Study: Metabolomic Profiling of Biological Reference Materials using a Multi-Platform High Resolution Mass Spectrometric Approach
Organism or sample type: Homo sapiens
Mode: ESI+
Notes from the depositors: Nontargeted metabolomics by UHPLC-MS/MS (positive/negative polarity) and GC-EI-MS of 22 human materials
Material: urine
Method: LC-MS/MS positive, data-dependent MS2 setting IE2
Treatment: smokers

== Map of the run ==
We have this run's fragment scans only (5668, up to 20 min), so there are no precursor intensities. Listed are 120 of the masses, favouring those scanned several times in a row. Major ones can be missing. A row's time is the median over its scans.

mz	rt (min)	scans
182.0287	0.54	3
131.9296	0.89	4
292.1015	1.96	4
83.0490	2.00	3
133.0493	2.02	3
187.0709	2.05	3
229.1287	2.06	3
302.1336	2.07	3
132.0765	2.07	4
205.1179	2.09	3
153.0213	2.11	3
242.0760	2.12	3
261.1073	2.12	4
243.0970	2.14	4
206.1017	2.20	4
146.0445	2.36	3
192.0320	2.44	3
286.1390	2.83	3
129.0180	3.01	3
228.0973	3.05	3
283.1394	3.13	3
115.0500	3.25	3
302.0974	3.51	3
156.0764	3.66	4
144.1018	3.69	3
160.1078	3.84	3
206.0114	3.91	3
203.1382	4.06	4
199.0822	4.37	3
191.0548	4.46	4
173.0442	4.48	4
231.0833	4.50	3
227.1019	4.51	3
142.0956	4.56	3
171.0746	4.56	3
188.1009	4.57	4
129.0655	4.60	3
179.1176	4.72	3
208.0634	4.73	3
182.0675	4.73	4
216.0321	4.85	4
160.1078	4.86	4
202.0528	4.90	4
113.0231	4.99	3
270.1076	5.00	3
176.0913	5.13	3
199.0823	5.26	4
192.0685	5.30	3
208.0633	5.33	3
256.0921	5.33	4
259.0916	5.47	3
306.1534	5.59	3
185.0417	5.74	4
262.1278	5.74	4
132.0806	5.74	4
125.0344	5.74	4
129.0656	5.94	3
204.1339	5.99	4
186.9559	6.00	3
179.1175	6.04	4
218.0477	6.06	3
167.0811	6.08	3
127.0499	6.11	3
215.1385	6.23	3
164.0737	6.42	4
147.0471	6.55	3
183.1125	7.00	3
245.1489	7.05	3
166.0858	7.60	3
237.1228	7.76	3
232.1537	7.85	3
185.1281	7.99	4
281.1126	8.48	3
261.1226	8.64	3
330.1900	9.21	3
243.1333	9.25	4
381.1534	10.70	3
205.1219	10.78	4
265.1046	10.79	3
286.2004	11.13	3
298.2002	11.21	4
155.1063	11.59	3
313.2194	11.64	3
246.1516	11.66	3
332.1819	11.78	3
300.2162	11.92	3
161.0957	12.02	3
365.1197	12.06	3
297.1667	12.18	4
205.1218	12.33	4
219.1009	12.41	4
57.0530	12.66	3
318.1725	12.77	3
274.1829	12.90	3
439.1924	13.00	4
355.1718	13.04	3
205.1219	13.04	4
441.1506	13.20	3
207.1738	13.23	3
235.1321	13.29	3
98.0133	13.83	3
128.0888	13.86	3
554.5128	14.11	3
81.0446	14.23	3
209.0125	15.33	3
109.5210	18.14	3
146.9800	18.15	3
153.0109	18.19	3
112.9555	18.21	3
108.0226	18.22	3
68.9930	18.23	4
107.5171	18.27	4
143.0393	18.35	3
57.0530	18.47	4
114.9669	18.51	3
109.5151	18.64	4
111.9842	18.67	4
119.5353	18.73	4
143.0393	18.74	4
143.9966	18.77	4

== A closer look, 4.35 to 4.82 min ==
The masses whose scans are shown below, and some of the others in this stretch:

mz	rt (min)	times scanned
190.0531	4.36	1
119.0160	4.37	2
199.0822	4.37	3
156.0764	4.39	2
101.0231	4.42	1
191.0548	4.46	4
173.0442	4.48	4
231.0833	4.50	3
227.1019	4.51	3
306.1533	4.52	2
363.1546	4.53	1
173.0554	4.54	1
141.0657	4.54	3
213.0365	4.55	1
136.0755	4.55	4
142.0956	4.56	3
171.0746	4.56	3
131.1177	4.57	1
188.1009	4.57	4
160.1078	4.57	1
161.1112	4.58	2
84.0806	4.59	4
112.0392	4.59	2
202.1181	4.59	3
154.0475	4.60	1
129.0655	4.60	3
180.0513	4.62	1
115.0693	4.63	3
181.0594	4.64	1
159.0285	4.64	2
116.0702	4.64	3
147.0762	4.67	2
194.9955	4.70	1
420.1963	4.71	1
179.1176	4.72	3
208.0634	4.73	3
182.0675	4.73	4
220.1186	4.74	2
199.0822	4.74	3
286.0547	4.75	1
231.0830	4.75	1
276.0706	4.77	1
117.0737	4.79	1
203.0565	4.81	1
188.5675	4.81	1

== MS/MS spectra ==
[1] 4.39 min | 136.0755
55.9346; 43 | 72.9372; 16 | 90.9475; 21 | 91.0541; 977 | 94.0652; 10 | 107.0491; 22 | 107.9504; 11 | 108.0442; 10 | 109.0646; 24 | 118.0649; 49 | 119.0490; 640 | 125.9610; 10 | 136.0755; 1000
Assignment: Ion formula C8H10NO+; adduct and structure open. May be an in-source fragment.
Peak assignments: 136.0755 = precursor; 119.0490 = C8H7O+ (loss of NH3); 118.0649 = C8H8N+ (loss of H2O); 91.0541 = C7H7+ (loss of CH3NO)

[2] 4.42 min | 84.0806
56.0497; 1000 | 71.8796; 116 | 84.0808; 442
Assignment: Likely formula C5H9N ([M+H]+, ion C5H10N+). A better scan would help confirm this.
Chance of each structure for C5H9N [M+H]+: 12% 2-Methylbutyronitrile, CCC(C)C#N; 3% 1-methyl-1-azaspiro[2.2]pentane, CN1CC12CC2; 85% none of these
Peak assignments: 84.0808 = precursor; 56.0497 = C3H6N+ (loss of C2H4)

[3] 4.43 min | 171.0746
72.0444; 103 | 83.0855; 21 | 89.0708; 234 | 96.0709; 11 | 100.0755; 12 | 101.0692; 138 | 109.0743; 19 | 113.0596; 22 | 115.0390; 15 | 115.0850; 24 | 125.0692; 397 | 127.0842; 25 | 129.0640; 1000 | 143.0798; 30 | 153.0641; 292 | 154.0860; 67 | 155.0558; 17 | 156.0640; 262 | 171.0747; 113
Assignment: Losses from the precursor: H2O to 153.0641, C2H2O to 129.0640, CH2O2 to 125.0692. Small ions: 89.0708 C3H9N2O+, 72.0444 C3H6NO+.

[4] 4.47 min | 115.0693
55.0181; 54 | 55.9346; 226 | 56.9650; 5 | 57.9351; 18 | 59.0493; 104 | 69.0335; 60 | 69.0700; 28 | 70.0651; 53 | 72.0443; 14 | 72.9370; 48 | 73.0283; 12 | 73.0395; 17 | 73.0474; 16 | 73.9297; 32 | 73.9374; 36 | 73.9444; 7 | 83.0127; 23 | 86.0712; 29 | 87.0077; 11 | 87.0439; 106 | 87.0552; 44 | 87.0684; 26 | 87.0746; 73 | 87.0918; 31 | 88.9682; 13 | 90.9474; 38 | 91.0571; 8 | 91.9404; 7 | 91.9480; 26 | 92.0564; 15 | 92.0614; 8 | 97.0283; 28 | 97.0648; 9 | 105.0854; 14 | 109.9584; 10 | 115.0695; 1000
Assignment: Ion formula C4H8N3O+; adduct and structure open. What was isolated is the M+1 isotope of that ion.

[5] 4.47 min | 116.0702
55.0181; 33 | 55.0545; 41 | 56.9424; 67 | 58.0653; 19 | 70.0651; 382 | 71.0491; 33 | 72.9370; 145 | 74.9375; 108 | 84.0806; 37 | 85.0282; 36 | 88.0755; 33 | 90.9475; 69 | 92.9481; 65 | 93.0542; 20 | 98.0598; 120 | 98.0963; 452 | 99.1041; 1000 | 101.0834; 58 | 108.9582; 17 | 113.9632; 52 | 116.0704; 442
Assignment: Ion formula C5H10NO2+; adduct and structure open. A better scan would help confirm this.

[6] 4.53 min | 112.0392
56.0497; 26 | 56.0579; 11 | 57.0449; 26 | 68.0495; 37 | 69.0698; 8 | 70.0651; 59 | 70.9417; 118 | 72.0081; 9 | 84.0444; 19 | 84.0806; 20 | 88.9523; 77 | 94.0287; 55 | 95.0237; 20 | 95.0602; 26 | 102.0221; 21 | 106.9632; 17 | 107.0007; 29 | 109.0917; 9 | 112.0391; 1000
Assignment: Likely formula C5H5NO2 ([M+H]+, ion C5H6NO2+).

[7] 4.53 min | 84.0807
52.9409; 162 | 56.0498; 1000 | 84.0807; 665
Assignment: Ion formula C5H10N+; adduct and structure open. May be an in-source fragment.
Peak assignments: 84.0807 = precursor; 56.0498 = C3H6N+ (loss of C2H4)

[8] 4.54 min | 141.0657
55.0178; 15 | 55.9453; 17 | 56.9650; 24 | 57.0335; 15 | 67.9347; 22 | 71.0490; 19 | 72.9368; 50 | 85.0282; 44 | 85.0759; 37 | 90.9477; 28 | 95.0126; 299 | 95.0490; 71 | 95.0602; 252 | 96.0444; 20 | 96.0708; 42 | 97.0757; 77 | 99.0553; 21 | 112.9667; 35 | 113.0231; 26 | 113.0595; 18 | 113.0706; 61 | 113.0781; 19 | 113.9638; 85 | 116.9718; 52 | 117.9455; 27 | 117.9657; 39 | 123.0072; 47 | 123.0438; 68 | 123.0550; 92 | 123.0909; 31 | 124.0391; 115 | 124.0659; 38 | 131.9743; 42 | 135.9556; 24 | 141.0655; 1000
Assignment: Likely formula C6H8N2O2 ([M+H]+, ion C6H9N2O2+).
Peak assignments: 141.0655 = precursor; 124.0391 = C6H6NO2+ (loss of NH3); 123.0550 = C6H7N2O+ (loss of H2O); 113.0706 = C5H9N2O+ (loss of CO); 99.0553 = C4H7N2O+ (loss of C2H2O); 97.0757 = C5H9N2+ (loss of CO2); 96.0444 = C5H6NO+ (loss of CH3NO); 95.0602 = C5H7N2+ (loss of CH2O2); 95.0126 = C5H3O2+ (loss of CH6N2); 85.0759 = C4H9N2+ (loss of C2O2); 85.0282 = C4H5O2+ (loss of C2H4N2); 71.0490 = C4H7O+ (loss of C2H2N2O); 57.0335 = C3H5O+ (loss of C3H4N2O); 55.0178 = C3H3O+ (loss of C3H6N2O)

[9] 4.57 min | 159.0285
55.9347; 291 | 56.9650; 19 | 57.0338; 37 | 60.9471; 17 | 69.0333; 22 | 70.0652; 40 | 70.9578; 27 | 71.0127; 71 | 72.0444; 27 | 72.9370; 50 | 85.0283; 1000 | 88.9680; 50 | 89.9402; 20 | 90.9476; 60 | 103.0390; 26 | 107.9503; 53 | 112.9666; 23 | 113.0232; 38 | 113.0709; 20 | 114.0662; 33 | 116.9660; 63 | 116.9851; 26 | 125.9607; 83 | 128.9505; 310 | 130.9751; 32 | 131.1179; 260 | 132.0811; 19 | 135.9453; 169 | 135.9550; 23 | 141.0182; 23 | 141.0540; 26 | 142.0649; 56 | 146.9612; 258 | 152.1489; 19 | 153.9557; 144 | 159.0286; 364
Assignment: Tentative composition C6H7O5+.

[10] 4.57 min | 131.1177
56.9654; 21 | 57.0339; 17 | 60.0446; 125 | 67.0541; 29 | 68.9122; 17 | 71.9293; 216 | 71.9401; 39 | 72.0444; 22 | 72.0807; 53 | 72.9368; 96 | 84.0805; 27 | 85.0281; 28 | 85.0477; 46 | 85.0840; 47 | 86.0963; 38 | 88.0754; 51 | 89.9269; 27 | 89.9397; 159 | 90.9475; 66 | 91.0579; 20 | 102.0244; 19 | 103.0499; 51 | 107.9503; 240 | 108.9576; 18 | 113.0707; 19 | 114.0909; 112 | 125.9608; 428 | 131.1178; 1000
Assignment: Tentatively N-acetylputrescine, CC(=O)NCCCCN (C6H14N2O, [M+H]+).

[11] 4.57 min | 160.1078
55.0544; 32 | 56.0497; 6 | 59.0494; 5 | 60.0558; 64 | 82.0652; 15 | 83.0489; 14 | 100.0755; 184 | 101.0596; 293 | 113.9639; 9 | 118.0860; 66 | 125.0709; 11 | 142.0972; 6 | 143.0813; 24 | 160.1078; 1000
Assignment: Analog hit: 4-guanidinobutanoic acid | N=C(N)NCCCC(=O)O | [M+H]+ | delta +14.0157 | +CH2. Ion C6H14N3O2+, neutral C6H13N3O2. Likely change: one more CH2 (methylated form or homolog). The link is tentative.
Peak assignments: 160.1078 = precursor; 143.0813 = C6H11N2O2+ (loss of NH3); 142.0972 = C6H12N3O+ (loss of H2O); 125.0709 = C6H9N2O+ (loss of H2O + NH3); 118.0860 = C5H12NO2+ (loss of CH2N2); 101.0596 = C5H9O2+ (loss of CH5N3); 100.0755 = C5H10NO+ (loss of CH4N2O); 83.0489 = C5H7O+ (loss of CH7N3O); 82.0652 = C5H8N+ (loss of CH6N2O2); 59.0494 = C3H7O+ (loss of C3H7N3O); 56.0497 = C3H6N+ (loss of C3H8N2O2); 55.0544 = C4H7+ (loss of C2H7N3O2)

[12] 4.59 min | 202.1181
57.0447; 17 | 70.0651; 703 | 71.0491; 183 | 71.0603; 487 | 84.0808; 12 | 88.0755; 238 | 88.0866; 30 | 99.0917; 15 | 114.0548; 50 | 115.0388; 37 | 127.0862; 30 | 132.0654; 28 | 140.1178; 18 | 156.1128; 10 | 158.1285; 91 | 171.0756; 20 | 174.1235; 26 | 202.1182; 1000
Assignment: [M+H]+ of C8H15N3O3. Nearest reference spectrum 2-Oxo-5-(3,3-dimethylguanidine-1-yl)pentanoic acid, CN(C)C(=N)NCCCC(=O)C(=O)O; the fit is partial, so an isomer is as likely.
Peak assignments: 202.1182 = precursor; 174.1235 = C7H16N3O2+ (loss of CO); 158.1285 = C7H16N3O+ (loss of CO2); 140.1178 = C7H14N3+ (loss of CH2O3); 115.0388 = C5H7O3+ (loss of C3H9N3); 114.0548 = C5H8NO2+ (loss of C3H8N2O); 88.0866 = C3H10N3+ (loss of C5H6O3); 71.0603 = C3H7N2+ (loss of C5H9NO3); 70.0651 = C4H8N+ (loss of C4H8N2O3)

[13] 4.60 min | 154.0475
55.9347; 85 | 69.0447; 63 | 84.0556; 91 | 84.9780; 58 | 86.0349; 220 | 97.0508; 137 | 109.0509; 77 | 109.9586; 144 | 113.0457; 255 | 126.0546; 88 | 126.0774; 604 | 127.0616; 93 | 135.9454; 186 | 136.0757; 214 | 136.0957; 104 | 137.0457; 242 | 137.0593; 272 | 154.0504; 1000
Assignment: Small ions: 137.0457 C5H5N4O+, 109.0509 C4H5N4+, 97.0508 C3H5N4+, 84.0556 C3H6N3+.

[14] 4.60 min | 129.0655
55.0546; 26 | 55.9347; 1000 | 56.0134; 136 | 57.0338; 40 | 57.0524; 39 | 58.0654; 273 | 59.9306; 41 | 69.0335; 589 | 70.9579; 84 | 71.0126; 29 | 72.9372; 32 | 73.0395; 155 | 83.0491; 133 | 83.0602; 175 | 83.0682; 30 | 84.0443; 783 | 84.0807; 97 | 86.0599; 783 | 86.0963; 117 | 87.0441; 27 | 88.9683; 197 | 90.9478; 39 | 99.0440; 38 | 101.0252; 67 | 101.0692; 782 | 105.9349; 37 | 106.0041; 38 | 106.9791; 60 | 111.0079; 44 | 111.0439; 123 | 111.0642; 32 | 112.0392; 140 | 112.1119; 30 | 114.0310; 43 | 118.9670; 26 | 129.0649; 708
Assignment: Comes out with scan 6, and the two masses fit one molecule, C5H5NO2, as [M+H]+ there and [M+NH4]+ here. So this ion is probably C5H9N2O2+.
Peak assignments: 129.0649 = precursor; 112.0392 = C5H6NO2+ (loss of NH3); 86.0599 = C4H8NO+ (loss of HNCO); 84.0443 = C4H6NO+ (loss of CH3NO); 83.0602 = C4H7N2+ (loss of CH2O2); 73.0395 = C2H5N2O+ (loss of C3H4O); 69.0335 = C4H5O+ (loss of CH4N2O); 58.0654 = C3H8N+ (loss of C2HNO2); 56.0134 = C2H2NO+ (loss of C3H7NO)

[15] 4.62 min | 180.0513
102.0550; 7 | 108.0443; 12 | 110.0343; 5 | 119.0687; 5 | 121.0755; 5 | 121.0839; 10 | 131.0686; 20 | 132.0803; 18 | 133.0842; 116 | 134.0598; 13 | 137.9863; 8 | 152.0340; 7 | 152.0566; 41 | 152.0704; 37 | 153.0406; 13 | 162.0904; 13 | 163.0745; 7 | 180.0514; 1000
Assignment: Ion formula C6H6N5O2+; adduct and structure open. Another ion of the same compound would help confirm this.

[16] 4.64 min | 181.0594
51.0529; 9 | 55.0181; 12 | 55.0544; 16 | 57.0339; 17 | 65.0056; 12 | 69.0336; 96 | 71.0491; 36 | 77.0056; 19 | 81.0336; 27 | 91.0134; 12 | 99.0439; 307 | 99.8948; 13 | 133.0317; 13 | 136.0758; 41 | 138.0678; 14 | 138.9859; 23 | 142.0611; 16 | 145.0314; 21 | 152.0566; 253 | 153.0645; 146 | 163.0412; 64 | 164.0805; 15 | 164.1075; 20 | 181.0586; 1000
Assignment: Losses from the precursor: CO to 153.0645. Small ions: 99.0439 C5H7O2+, 81.0336 C5H5O+, 71.0491 C4H7O+, 69.0336 C4H5O+, 57.0339 C3H5O+, 55.0544 C4H7+.

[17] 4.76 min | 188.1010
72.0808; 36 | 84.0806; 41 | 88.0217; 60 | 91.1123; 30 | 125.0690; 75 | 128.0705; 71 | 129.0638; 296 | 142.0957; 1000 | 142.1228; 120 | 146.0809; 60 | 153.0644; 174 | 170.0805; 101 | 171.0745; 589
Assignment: Losses from the precursor: NH3 to 171.0745, H2O + NH3 to 153.0644, CH2O2 to 142.0957. Small ions: 146.0809 C6H12NO3+, 128.0705 C6H10NO2+.

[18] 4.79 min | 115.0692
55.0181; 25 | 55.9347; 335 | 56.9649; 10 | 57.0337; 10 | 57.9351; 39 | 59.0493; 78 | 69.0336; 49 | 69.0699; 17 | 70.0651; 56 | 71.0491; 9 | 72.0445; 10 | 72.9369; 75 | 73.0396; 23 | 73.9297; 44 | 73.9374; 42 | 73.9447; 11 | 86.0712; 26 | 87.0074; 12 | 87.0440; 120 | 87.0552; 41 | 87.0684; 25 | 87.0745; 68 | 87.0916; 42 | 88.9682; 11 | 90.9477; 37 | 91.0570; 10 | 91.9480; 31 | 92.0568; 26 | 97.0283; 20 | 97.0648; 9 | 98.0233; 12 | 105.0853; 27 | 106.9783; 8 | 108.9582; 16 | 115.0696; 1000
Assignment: Ion formula C4H8N3O+; adduct and structure open. What was isolated is the M+1 isotope of that ion.

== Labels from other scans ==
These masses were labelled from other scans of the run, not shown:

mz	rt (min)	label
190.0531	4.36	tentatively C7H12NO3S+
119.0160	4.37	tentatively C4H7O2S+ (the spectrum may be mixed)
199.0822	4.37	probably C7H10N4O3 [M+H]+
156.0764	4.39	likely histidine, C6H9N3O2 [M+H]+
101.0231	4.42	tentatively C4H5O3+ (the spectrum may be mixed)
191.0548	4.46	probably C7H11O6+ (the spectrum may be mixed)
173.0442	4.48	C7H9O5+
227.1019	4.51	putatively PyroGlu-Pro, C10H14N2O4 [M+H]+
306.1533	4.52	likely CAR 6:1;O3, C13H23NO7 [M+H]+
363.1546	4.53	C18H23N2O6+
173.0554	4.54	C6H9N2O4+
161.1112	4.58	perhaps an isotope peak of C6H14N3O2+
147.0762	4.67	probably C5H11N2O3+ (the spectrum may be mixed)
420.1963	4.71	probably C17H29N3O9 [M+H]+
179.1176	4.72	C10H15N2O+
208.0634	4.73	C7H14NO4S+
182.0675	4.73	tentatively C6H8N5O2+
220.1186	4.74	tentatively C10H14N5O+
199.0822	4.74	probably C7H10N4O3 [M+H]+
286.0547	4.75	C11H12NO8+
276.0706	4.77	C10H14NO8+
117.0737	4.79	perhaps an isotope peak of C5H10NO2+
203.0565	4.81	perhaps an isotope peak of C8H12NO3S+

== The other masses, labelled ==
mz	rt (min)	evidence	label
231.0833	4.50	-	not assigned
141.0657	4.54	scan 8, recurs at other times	probably C6H8N2O2 [M+H]+ (perhaps background, or a peak's tail)
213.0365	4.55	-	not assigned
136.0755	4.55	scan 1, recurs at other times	C8H10NO+ (perhaps background, or a peak's tail)
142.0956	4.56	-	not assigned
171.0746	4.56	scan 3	not assigned
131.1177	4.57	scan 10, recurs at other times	tentatively N-acetylputrescine, C6H14N2O [M+H]+ (perhaps background, or a peak's tail)
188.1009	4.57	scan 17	not assigned
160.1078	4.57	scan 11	probably C6H13N3O2 [M+H]+
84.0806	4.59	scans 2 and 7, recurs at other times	probably C5H9N [M+H]+ (perhaps background, or a peak's tail)
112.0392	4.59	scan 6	probably C5H5NO2 [M+H]+
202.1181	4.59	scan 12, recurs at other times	tentatively 2-Oxo-5-(3,3-dimethylguanidine-1-yl)pentanoic acid or an isomer, C8H15N3O3 [M+H]+ (perhaps background, or a peak's tail)
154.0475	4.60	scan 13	not assigned
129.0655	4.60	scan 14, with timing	probably [M+NH4]+ of the molecule that gives 112.0392 (C5H5NO2)
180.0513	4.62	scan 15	probably C6H6N5O2+
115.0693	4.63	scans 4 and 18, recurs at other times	perhaps an isotope peak of C4H8N3O+ (perhaps background, or a peak's tail)
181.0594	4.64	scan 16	not assigned
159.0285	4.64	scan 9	tentatively C6H7O5+
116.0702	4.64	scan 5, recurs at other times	probably C5H10NO2+ (perhaps background, or a peak's tail)
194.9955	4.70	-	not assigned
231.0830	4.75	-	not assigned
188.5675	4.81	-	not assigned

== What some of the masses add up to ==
- At 4.59 min, 2 masses probably come from one molecule, C5H5NO2: 112.0392 [M+H]+ and 129.0655 [M+NH4]+.